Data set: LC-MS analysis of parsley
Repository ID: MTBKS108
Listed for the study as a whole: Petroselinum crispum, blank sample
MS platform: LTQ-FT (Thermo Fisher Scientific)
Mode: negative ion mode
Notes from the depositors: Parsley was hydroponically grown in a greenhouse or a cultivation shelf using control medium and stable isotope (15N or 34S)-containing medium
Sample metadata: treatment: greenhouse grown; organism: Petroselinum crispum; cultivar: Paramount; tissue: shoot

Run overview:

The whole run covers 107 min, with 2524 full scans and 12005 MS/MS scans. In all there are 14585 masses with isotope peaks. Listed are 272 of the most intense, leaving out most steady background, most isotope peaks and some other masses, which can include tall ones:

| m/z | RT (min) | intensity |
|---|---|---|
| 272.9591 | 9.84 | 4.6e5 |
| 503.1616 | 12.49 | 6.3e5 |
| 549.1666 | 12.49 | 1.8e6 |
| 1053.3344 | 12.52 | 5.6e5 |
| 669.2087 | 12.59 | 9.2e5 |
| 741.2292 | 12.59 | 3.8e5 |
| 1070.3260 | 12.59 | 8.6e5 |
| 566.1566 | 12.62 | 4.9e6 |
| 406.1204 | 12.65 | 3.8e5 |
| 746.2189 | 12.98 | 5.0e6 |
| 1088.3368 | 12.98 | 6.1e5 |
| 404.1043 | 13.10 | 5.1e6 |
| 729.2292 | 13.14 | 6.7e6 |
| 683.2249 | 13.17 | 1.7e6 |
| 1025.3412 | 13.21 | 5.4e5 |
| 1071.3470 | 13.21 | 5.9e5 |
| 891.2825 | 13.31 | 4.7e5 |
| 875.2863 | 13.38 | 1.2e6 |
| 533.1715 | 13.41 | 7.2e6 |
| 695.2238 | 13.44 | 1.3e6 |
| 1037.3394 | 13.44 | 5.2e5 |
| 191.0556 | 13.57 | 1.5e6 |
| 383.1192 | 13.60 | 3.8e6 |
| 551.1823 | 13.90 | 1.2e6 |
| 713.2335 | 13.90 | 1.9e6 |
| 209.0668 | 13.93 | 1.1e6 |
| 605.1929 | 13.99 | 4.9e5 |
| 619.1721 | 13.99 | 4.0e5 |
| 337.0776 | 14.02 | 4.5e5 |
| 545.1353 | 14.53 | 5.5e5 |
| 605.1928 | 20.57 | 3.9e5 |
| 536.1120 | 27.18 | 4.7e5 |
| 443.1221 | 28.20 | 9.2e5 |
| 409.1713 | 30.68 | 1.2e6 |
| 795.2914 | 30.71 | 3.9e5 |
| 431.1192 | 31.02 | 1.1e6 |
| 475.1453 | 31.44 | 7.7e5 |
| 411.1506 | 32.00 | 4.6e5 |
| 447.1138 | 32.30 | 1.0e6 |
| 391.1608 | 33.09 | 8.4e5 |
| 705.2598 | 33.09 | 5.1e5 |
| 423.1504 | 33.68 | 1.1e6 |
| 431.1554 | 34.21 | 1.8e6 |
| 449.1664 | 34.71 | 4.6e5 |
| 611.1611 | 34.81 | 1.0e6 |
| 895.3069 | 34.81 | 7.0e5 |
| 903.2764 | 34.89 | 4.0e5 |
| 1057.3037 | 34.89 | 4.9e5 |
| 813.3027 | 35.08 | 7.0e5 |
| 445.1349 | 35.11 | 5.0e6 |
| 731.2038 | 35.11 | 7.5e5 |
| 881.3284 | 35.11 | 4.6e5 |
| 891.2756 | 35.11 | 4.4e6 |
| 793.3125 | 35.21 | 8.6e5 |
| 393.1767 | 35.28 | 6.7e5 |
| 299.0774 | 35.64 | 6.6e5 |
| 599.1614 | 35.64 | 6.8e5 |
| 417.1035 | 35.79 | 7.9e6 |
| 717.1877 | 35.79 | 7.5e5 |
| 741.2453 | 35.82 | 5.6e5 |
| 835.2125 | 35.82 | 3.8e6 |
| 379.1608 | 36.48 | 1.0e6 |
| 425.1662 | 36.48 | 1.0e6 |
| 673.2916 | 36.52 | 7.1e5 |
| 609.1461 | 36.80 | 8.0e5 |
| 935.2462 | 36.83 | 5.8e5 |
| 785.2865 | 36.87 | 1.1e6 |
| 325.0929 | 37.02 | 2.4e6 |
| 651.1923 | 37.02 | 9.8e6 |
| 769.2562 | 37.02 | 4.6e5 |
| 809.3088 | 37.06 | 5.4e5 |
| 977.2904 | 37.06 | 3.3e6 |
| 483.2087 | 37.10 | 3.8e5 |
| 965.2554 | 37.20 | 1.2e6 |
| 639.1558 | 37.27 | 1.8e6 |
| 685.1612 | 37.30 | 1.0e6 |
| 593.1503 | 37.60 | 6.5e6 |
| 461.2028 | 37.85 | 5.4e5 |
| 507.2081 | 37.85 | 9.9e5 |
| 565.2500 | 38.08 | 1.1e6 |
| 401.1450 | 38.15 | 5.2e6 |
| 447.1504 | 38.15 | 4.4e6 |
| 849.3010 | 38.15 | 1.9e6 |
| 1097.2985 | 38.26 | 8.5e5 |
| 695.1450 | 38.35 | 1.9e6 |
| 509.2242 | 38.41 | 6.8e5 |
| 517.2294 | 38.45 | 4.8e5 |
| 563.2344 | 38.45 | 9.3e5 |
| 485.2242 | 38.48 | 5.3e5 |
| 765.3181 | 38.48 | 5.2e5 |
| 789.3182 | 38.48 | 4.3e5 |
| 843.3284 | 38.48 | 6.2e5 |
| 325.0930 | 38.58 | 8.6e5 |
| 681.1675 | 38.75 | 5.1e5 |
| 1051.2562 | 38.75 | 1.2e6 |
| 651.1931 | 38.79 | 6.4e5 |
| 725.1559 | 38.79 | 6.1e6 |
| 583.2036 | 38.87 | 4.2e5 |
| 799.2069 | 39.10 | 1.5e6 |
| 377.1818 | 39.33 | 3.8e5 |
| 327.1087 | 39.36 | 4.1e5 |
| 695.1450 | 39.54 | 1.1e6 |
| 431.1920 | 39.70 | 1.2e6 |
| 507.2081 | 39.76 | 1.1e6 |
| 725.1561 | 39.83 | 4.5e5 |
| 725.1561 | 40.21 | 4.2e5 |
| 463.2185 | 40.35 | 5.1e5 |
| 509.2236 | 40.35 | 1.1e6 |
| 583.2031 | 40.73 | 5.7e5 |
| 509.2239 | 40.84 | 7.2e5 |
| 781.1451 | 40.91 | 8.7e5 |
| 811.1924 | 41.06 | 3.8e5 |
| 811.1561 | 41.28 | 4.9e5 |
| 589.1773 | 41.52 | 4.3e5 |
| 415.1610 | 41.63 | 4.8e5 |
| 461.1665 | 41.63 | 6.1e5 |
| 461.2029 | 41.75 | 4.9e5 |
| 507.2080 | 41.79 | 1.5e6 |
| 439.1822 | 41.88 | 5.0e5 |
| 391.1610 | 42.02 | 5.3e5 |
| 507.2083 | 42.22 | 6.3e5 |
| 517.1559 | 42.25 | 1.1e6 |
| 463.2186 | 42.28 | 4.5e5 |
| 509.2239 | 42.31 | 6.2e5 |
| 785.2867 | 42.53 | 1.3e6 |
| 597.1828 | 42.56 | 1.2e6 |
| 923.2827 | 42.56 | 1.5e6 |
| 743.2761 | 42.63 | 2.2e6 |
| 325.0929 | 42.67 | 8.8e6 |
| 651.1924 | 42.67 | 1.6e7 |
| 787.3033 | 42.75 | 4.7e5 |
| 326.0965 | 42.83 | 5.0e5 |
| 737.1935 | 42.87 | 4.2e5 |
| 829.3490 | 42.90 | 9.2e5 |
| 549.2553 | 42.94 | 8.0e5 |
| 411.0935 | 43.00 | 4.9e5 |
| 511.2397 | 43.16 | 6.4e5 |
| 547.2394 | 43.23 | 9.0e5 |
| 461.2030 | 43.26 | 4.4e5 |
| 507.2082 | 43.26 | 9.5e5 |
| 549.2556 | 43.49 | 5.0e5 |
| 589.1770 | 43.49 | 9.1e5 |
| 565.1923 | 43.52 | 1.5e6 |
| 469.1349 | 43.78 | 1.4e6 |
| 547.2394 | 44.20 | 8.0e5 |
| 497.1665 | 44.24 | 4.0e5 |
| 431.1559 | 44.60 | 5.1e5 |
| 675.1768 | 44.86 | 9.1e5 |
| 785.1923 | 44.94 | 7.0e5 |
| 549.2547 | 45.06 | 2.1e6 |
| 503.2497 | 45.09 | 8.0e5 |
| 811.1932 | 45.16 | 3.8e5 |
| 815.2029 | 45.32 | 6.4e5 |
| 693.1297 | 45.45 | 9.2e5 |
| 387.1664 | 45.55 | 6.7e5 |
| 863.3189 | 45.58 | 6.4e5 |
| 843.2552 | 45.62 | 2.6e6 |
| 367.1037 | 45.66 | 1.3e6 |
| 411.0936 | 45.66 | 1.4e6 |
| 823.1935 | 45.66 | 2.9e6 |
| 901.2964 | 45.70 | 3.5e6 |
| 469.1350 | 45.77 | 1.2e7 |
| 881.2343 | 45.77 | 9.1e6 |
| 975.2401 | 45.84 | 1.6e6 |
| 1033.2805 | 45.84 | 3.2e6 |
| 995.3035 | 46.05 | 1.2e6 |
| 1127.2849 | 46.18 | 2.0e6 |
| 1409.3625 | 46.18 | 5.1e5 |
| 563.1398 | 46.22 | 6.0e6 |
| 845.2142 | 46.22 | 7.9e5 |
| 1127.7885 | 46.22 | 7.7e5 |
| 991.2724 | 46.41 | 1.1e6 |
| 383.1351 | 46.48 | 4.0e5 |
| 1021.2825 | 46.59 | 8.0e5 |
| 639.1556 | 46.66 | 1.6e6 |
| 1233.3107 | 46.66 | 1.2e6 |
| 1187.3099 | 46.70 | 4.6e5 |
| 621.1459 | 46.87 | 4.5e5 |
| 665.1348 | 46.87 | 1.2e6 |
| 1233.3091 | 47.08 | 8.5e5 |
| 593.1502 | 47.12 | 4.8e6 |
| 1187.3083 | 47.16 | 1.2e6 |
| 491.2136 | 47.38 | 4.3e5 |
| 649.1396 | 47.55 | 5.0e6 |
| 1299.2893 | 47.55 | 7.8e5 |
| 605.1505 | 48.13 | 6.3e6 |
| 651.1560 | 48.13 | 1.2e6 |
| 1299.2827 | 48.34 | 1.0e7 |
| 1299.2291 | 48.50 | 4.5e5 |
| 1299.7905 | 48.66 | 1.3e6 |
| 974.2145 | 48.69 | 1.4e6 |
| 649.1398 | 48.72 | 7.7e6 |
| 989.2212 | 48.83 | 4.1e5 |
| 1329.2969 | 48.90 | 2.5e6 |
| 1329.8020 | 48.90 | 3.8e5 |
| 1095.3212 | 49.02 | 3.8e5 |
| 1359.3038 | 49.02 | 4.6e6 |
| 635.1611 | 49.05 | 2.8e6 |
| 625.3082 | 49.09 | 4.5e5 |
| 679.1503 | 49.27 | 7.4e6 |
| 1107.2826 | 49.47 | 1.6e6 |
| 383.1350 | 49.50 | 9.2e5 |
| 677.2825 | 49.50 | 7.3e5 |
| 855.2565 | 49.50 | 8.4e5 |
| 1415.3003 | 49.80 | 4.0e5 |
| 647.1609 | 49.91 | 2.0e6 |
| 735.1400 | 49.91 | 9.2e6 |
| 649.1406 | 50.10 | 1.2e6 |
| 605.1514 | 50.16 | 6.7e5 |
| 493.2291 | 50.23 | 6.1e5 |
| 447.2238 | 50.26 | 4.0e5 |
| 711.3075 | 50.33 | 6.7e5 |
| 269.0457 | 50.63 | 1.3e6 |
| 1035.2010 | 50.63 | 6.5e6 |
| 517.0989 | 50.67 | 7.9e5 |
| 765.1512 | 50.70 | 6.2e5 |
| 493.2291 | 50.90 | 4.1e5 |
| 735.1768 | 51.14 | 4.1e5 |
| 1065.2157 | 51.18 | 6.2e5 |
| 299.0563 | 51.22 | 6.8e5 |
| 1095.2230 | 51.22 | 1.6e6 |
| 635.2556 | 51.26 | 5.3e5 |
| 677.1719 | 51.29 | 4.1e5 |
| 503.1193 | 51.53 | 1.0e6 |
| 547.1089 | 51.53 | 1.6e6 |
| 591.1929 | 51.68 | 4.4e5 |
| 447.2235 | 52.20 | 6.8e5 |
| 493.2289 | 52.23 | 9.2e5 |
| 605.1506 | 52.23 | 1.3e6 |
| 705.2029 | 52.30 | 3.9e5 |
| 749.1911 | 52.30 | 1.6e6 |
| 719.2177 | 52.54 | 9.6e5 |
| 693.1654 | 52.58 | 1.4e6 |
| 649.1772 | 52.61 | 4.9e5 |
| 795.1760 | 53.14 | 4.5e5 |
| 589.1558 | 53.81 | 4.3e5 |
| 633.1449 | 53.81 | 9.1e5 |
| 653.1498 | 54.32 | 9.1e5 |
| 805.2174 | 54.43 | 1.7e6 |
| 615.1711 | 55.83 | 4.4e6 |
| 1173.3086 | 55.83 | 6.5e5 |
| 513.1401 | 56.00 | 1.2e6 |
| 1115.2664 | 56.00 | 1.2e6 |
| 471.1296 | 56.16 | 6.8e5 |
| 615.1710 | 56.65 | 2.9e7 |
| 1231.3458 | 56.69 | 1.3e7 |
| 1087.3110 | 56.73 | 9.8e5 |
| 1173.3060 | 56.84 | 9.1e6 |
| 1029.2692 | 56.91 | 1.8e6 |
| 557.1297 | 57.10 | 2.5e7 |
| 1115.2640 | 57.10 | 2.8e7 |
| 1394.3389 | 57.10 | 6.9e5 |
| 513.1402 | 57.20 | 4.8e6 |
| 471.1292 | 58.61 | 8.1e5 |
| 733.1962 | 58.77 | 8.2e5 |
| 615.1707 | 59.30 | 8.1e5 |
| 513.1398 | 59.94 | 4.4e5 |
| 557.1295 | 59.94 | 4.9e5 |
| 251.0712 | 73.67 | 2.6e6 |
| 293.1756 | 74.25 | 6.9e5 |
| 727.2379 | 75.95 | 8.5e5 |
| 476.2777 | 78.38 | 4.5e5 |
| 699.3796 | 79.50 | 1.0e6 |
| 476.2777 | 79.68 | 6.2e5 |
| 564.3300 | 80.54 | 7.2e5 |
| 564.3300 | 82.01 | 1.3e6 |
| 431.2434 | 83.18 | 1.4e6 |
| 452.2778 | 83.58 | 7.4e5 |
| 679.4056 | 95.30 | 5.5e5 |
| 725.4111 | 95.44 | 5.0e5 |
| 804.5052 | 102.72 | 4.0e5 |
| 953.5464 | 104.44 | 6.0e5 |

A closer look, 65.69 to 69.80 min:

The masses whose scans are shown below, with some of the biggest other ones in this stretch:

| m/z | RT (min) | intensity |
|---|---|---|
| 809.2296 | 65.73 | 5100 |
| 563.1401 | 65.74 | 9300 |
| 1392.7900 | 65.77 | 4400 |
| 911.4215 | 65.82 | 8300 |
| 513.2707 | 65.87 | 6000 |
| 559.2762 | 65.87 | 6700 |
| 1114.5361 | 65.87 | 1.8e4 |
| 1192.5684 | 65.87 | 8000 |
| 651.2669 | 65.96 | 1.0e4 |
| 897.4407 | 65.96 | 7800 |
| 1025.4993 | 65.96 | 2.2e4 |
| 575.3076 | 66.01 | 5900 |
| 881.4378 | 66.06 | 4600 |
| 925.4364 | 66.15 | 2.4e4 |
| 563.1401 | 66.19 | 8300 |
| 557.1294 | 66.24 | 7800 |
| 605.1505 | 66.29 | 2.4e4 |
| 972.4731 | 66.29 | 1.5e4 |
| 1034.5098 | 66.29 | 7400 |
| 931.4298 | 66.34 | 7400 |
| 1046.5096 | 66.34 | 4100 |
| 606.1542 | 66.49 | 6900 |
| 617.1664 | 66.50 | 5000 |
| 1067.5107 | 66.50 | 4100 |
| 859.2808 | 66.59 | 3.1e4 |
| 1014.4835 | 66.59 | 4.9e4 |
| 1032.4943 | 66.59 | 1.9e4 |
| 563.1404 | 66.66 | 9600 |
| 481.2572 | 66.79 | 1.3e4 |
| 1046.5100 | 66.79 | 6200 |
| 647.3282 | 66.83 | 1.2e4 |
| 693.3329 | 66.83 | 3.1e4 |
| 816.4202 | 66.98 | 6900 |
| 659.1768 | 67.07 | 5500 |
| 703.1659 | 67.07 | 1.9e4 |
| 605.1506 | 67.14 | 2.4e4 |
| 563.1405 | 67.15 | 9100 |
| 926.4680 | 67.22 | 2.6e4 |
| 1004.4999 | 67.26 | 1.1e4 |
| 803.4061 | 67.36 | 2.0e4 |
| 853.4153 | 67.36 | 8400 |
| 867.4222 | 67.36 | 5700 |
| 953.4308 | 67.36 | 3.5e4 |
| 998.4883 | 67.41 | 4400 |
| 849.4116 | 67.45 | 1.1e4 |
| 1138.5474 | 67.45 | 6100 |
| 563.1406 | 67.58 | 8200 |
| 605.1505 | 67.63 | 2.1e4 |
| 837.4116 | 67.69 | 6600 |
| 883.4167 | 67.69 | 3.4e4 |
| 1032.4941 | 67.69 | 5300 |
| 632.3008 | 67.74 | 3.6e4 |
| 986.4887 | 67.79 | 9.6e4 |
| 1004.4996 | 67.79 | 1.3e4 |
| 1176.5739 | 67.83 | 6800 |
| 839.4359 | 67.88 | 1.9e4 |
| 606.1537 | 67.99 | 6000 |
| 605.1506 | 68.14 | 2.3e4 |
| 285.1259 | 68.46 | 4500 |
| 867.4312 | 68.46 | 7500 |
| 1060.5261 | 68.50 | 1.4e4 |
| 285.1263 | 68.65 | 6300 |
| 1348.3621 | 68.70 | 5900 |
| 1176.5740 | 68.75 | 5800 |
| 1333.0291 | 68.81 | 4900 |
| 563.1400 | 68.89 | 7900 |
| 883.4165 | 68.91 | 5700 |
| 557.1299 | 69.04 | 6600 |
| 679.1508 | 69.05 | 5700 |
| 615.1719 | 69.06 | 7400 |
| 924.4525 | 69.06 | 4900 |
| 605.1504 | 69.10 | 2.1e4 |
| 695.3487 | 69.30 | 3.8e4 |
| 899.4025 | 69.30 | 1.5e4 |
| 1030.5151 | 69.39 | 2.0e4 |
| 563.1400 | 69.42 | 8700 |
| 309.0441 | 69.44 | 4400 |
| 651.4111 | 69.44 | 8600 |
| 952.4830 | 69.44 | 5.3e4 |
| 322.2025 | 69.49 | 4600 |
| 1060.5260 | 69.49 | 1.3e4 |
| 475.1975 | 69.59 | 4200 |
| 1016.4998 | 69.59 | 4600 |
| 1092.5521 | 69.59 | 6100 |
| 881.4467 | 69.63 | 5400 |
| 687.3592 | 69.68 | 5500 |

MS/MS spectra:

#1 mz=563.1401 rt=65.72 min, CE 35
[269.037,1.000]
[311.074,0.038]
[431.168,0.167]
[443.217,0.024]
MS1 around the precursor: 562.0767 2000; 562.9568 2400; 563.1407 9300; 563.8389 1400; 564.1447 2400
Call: Ion formula probably C26H27O14-. This ion alone may not settle the call.

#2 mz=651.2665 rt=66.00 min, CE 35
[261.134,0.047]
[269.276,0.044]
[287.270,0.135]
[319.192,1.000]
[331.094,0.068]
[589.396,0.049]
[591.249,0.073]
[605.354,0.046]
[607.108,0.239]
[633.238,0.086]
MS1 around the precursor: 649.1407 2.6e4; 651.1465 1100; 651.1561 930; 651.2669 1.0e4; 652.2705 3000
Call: Ion formula probably C32H43O14-. A better scan would help confirm this.
Fragment ions: 261.134 = C12H21O6- | 319.192 = C19H27O4-

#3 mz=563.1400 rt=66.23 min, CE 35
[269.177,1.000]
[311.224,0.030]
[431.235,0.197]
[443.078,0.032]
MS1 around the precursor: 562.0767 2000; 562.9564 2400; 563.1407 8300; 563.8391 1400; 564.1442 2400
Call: The ion is C26H27O14-. A better scan would help confirm this.

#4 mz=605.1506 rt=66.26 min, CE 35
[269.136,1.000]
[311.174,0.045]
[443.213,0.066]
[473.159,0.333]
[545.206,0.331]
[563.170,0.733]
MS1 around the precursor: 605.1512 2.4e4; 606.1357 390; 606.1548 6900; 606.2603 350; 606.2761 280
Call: Ion formula probably C28H29O15-. A better scan would help confirm this. Much of the strong signal is not assigned to this ion.

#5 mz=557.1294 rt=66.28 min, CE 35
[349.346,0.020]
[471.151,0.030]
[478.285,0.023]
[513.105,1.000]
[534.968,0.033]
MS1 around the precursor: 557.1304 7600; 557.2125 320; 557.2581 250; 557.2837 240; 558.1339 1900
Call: Formula candidates: C27H25O13- 0.83. The first would be C27H26O13 as [M-H]-.

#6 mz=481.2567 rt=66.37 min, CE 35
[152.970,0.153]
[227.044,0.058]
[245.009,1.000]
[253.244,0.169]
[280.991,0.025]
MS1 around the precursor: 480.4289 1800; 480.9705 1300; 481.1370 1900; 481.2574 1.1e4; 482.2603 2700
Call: Ion formula probably C22H42O9P-. A better scan would help confirm this.

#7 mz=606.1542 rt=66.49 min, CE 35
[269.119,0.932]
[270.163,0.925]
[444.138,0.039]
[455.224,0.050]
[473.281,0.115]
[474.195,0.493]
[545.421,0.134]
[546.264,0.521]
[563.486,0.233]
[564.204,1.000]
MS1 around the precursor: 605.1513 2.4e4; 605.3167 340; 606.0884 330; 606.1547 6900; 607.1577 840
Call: Ion formula probably C28H29O15-. What was isolated is the M+1 isotope of that ion.

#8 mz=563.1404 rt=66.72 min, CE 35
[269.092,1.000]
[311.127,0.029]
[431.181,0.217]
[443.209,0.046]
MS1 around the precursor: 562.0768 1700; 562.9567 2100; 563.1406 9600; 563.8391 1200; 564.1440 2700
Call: Ion formula probably C26H27O14-. A better scan would help confirm this. Much of the strong signal is not assigned to this ion.

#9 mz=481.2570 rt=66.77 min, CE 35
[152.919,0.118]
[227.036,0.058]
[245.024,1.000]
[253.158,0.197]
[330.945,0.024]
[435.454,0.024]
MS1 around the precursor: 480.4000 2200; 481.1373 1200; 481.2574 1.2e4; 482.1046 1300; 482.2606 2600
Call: Ion formula probably C22H42O9P-.

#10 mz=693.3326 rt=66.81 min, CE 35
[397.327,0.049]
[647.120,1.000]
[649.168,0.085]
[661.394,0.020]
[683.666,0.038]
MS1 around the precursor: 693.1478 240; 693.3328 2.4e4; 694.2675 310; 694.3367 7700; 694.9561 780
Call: Ion formula probably C32H53O16-. A better scan would help confirm this. Much of the strong signal is not assigned to this ion.

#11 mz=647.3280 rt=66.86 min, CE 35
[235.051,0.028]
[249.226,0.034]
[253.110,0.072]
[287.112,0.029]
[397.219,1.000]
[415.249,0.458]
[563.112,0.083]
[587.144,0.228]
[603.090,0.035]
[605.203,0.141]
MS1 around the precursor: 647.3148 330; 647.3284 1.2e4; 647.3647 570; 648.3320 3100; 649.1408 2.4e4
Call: Ion formula probably C31H51O14-. This ion alone may not settle the call.

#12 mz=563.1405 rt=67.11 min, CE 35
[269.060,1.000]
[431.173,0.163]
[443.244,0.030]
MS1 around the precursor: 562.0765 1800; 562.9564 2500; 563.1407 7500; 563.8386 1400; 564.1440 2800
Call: Formula candidates: C26H27O14- 0.89. The first would be C26H28O14 as [M-H]-.

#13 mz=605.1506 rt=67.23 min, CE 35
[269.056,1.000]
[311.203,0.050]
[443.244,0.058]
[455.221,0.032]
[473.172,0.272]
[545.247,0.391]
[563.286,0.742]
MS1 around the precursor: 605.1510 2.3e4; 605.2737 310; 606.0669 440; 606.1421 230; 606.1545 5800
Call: The ion is C28H29O15-. A better scan would help confirm this. Much of the strong signal is not assigned to this ion.

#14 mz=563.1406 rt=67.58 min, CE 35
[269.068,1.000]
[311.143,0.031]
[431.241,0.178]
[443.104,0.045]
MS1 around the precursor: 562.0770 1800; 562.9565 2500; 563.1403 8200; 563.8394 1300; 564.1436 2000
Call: Ion formula probably C26H27O14-. A better scan would help confirm this.
Chance of each structure for C25H26O12 [M+HCOO]-: 6'-Malonyl-3-Glu Medicarpin (NMR), COc1ccc2c(c1)OC1c3ccc(OC4OC(COC(=O)CC(=O)O)C(O)C(O)C4O)cc3OCC21, p=0.19 | not listed, p=0.81
Fragment ions: 269.068 = C12H13O7-

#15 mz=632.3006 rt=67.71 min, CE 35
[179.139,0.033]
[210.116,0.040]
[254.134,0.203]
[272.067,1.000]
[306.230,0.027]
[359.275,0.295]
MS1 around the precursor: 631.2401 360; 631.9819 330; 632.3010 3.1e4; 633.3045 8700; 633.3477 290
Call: Formula candidates: C32H46N3O8S- 0.25.

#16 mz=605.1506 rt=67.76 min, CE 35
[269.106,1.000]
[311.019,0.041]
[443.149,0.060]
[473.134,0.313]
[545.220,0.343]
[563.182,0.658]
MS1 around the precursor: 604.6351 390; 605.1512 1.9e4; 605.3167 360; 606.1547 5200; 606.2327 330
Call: Ion formula probably C28H29O15-. A better scan would help confirm this. Much of the strong signal is not assigned to this ion.

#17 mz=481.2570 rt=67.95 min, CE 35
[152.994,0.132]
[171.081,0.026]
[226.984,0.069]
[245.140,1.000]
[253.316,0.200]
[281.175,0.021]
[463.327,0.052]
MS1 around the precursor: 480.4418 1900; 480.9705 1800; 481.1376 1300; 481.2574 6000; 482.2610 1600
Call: Ion formula probably C22H42O9P-. The spectrum may be mixed.
Fragment ions: 245.140 = C12H21O5-

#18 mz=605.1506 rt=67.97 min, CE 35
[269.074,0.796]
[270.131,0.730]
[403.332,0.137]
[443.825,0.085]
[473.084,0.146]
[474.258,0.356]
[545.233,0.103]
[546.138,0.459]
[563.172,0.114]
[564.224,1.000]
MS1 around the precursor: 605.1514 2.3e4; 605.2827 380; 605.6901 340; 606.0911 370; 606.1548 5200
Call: Ion formula probably C28H29O15-. A better scan would help confirm this. Much of the strong signal is not assigned to this ion.

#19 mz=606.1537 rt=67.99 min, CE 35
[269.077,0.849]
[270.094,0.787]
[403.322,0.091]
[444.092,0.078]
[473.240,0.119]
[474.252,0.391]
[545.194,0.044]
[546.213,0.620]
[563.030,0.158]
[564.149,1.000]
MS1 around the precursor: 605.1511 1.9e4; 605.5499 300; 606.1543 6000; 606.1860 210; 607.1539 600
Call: Ion formula probably C28H29O15-. What was isolated is the M+1 isotope of that ion.

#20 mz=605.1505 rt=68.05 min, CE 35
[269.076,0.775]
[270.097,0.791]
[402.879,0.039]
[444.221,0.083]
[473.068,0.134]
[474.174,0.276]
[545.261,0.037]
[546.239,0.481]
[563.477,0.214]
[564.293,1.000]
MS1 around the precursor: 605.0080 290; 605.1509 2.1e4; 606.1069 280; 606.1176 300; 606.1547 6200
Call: Ion formula probably C28H29O15-. Much of the strong signal is not assigned to this ion.

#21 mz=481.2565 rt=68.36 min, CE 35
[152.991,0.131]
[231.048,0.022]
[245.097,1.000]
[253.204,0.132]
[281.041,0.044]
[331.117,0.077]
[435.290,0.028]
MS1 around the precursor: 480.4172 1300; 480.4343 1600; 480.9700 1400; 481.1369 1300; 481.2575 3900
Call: Ion formula probably C22H42O9P-. The spectrum may be mixed.
Fragment ions: 245.097 = C18H13O- | 331.117 = C11H24O9P-

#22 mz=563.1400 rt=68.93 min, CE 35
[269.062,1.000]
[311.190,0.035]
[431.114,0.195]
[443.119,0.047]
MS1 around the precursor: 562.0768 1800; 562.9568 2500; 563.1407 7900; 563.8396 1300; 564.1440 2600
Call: The ion is C26H27O14-. A better scan would help confirm this.

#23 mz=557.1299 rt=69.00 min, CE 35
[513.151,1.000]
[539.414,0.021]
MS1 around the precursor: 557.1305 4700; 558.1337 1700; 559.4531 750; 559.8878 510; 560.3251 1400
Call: Formula candidates: C19H31N2O13P2- 0.09.

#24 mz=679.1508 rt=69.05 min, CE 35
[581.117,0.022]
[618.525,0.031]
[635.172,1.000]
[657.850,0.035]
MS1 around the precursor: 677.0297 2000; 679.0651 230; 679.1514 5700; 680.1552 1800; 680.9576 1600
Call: Ion formula probably C30H31O18-. Much of the strong signal is not assigned to this ion.

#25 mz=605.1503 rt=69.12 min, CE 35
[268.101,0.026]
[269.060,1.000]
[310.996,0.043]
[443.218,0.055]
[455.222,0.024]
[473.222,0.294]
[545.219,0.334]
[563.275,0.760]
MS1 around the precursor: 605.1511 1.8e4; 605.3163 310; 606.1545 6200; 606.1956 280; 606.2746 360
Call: Ion formula probably C28H29O15-. Much of the strong signal is not assigned to this ion.

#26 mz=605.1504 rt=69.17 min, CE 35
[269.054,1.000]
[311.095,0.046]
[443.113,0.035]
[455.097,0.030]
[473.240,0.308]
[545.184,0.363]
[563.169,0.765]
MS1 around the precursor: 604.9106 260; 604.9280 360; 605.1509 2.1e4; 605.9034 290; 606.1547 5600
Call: Ion formula probably C28H29O15-. A better scan would help confirm this. Much of the strong signal is not assigned to this ion.

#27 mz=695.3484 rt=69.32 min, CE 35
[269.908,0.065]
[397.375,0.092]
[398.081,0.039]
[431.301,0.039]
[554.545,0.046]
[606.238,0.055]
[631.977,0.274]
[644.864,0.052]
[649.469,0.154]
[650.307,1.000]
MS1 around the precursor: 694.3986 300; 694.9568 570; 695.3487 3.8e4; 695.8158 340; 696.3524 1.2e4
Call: Formula candidates: C27H60N4O10PS2- 0.19.

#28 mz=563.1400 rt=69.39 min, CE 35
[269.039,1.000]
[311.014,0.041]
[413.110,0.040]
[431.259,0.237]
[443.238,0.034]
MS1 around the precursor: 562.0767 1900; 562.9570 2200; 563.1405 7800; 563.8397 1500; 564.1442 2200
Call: C26H27O14-; most likely C26H28O14 as [M-H]-. No structure assigned.
Chance of each structure for C26H28O14 [M-H]-: Apiin, O=c1cc(-c2ccc(O)cc2)oc2cc(OC3OC(CO)C(O)C(O)C3OC3OCC(O)(CO)C3O)cc(O)c12, p=0.26 | O=c1cc(-c2ccc(O)cc2)oc2cc(OC3OC(CO)C(OC4OCC(O)(CO)C4O)C(O)C3O)cc(O)c12, p=0.05 | O=c1cc(-c2ccc(OC3OC(CO)C(OC4OC(CO)C(O)C4O)C(O)C3O)cc2)oc2cc(O)cc(O)c12, p=0.05 | lucidin 3-O-beta-primveroside, O=C1c2ccccc2C(=O)c2c1cc(OC1OC(COC3OCC(O)C(O)C3O)C(O)C(O)C1O)c(CO)c2O, p=0.04 | O=c1cc(-c2ccc(O)cc2)oc2cc(OC3OC(CO)C(O)C(O)C3OC3OCC(O)C(O)C3O)cc(O)c12, p=0.04 | not listed, p=0.56

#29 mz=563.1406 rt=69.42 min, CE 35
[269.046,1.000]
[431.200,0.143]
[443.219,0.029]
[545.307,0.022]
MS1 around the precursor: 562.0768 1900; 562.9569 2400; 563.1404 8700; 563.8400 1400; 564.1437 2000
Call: C26H27O14-; most likely C26H28O14 as [M-H]-. No structure assigned.
Chance of each structure for C26H28O14 [M-H]-: Apiin, O=c1cc(-c2ccc(O)cc2)oc2cc(OC3OC(CO)C(O)C(O)C3OC3OCC(O)(CO)C3O)cc(O)c12, p=0.20 | not listed, p=0.80
Fragment ions: 269.046 = C15H9O5-

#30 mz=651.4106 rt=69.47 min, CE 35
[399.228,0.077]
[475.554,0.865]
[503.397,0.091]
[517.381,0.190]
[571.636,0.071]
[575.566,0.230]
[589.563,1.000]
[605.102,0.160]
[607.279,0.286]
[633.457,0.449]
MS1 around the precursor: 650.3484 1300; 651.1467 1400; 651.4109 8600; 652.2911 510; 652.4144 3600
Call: Ion formula probably C36H59O10-. Much of the strong signal is not assigned to this ion.

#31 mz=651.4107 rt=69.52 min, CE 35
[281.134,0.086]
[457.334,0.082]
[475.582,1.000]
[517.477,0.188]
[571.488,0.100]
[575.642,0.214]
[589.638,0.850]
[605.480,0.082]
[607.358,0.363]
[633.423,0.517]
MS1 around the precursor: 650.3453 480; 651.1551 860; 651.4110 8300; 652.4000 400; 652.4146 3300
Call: Ion formula probably C36H59O10-. Much of the strong signal is not assigned to this ion.

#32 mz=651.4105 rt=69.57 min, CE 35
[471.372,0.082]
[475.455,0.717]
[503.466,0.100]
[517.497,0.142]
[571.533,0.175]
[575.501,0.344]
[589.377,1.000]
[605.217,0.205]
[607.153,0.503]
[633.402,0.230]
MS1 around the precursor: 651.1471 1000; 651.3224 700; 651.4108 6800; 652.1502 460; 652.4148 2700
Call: Ion formula probably C36H59O10-.

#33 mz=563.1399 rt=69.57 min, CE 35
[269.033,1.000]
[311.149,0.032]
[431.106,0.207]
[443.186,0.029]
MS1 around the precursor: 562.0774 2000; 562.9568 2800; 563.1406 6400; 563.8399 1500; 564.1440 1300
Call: The ion is C26H27O14-. A better scan would help confirm this. Much of the strong signal is not assigned to this ion.

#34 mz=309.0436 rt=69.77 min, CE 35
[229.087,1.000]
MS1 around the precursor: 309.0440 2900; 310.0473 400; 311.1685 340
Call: C14H13O6S-; most likely C14H14O6S as [M-H]-. No structure assigned.
Fragment ions: 229.087 = C14H13O3- (loss of SO3)

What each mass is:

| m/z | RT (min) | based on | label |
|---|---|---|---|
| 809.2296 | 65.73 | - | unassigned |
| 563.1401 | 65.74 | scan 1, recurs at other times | tentatively C26H27O14- (perhaps background, or a peak's tail) |
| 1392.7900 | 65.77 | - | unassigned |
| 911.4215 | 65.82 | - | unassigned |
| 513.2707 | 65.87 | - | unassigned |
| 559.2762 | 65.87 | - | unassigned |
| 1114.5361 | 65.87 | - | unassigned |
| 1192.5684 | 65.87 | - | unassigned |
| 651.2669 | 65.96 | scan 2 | tentatively C32H43O14- |
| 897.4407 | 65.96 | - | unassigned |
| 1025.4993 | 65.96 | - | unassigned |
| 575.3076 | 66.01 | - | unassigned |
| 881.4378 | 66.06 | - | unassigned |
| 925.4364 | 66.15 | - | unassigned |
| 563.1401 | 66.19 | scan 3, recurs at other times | probably C26H27O14- (perhaps background, or a peak's tail) |
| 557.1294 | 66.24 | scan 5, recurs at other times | unassigned (perhaps background, or a peak's tail) |
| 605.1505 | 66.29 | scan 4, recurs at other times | tentatively C28H29O15- (the spectrum may be mixed) (perhaps background, or a peak's tail) |
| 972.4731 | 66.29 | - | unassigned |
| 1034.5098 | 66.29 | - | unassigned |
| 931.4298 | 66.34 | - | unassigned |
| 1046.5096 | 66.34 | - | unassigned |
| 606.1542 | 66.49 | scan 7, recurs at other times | perhaps an isotope peak of C28H29O15- (perhaps background, or a peak's tail) |
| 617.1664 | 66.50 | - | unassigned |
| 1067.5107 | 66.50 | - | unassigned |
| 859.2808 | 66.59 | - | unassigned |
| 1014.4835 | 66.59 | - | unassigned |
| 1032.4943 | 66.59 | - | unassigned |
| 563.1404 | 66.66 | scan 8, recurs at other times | tentatively C26H27O14- (the spectrum may be mixed) (perhaps background, or a peak's tail) |
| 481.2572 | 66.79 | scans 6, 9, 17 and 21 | tentatively C22H42O9P- |
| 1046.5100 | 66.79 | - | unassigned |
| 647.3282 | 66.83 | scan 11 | tentatively C31H51O14- |
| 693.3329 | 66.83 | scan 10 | tentatively C32H53O16- (the spectrum may be mixed) |
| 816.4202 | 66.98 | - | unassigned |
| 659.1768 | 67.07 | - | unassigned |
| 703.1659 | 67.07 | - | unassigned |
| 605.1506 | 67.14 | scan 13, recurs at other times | probably C28H29O15- (the spectrum may be mixed) (perhaps background, or a peak's tail) |
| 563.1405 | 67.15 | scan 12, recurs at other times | unassigned (perhaps background, or a peak's tail) |
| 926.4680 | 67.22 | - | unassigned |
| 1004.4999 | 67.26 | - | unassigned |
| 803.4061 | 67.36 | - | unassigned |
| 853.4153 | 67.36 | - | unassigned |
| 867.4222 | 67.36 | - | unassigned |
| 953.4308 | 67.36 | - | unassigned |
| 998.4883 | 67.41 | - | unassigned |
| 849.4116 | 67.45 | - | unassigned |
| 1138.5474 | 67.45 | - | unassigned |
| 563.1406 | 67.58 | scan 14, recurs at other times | tentatively C26H27O14- (perhaps background, or a peak's tail) |
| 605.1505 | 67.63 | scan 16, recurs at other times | tentatively C28H29O15- (the spectrum may be mixed) (perhaps background, or a peak's tail) |
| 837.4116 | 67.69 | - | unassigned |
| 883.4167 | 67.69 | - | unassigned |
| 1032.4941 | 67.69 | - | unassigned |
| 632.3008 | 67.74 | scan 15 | unassigned |
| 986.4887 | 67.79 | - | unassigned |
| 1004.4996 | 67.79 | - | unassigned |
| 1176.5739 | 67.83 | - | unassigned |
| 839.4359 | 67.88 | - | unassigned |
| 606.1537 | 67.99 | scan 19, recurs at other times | perhaps an isotope peak of C28H29O15- (perhaps background, or a peak's tail) |
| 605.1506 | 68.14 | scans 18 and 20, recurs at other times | tentatively C28H29O15- (the spectrum may be mixed) (perhaps background, or a peak's tail) |
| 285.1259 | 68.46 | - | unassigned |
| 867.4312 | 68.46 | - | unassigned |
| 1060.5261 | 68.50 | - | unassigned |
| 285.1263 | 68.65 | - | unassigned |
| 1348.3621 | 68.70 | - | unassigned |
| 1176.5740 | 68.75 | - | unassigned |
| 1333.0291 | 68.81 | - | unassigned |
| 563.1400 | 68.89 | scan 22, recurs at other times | probably C26H27O14- (perhaps background, or a peak's tail) |
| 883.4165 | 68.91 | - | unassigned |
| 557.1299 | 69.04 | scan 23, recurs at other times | unassigned (perhaps background, or a peak's tail) |
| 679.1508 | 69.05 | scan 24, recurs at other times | tentatively C30H31O18- (the spectrum may be mixed) (perhaps background, or a peak's tail) |
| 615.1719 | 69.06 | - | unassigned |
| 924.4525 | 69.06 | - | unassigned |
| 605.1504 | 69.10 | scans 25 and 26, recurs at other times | tentatively C28H29O15- (the spectrum may be mixed) (perhaps background, or a peak's tail) |
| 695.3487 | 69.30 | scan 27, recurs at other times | unassigned (perhaps background, or a peak's tail) |
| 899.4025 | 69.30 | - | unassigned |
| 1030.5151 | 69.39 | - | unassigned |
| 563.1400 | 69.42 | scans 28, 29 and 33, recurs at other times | probably C26H28O14 [M-H]- (perhaps background, or a peak's tail) |
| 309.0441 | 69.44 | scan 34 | probably C14H14O6S [M-H]- |
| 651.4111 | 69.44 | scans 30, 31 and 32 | tentatively C36H59O10- (the spectrum may be mixed) |
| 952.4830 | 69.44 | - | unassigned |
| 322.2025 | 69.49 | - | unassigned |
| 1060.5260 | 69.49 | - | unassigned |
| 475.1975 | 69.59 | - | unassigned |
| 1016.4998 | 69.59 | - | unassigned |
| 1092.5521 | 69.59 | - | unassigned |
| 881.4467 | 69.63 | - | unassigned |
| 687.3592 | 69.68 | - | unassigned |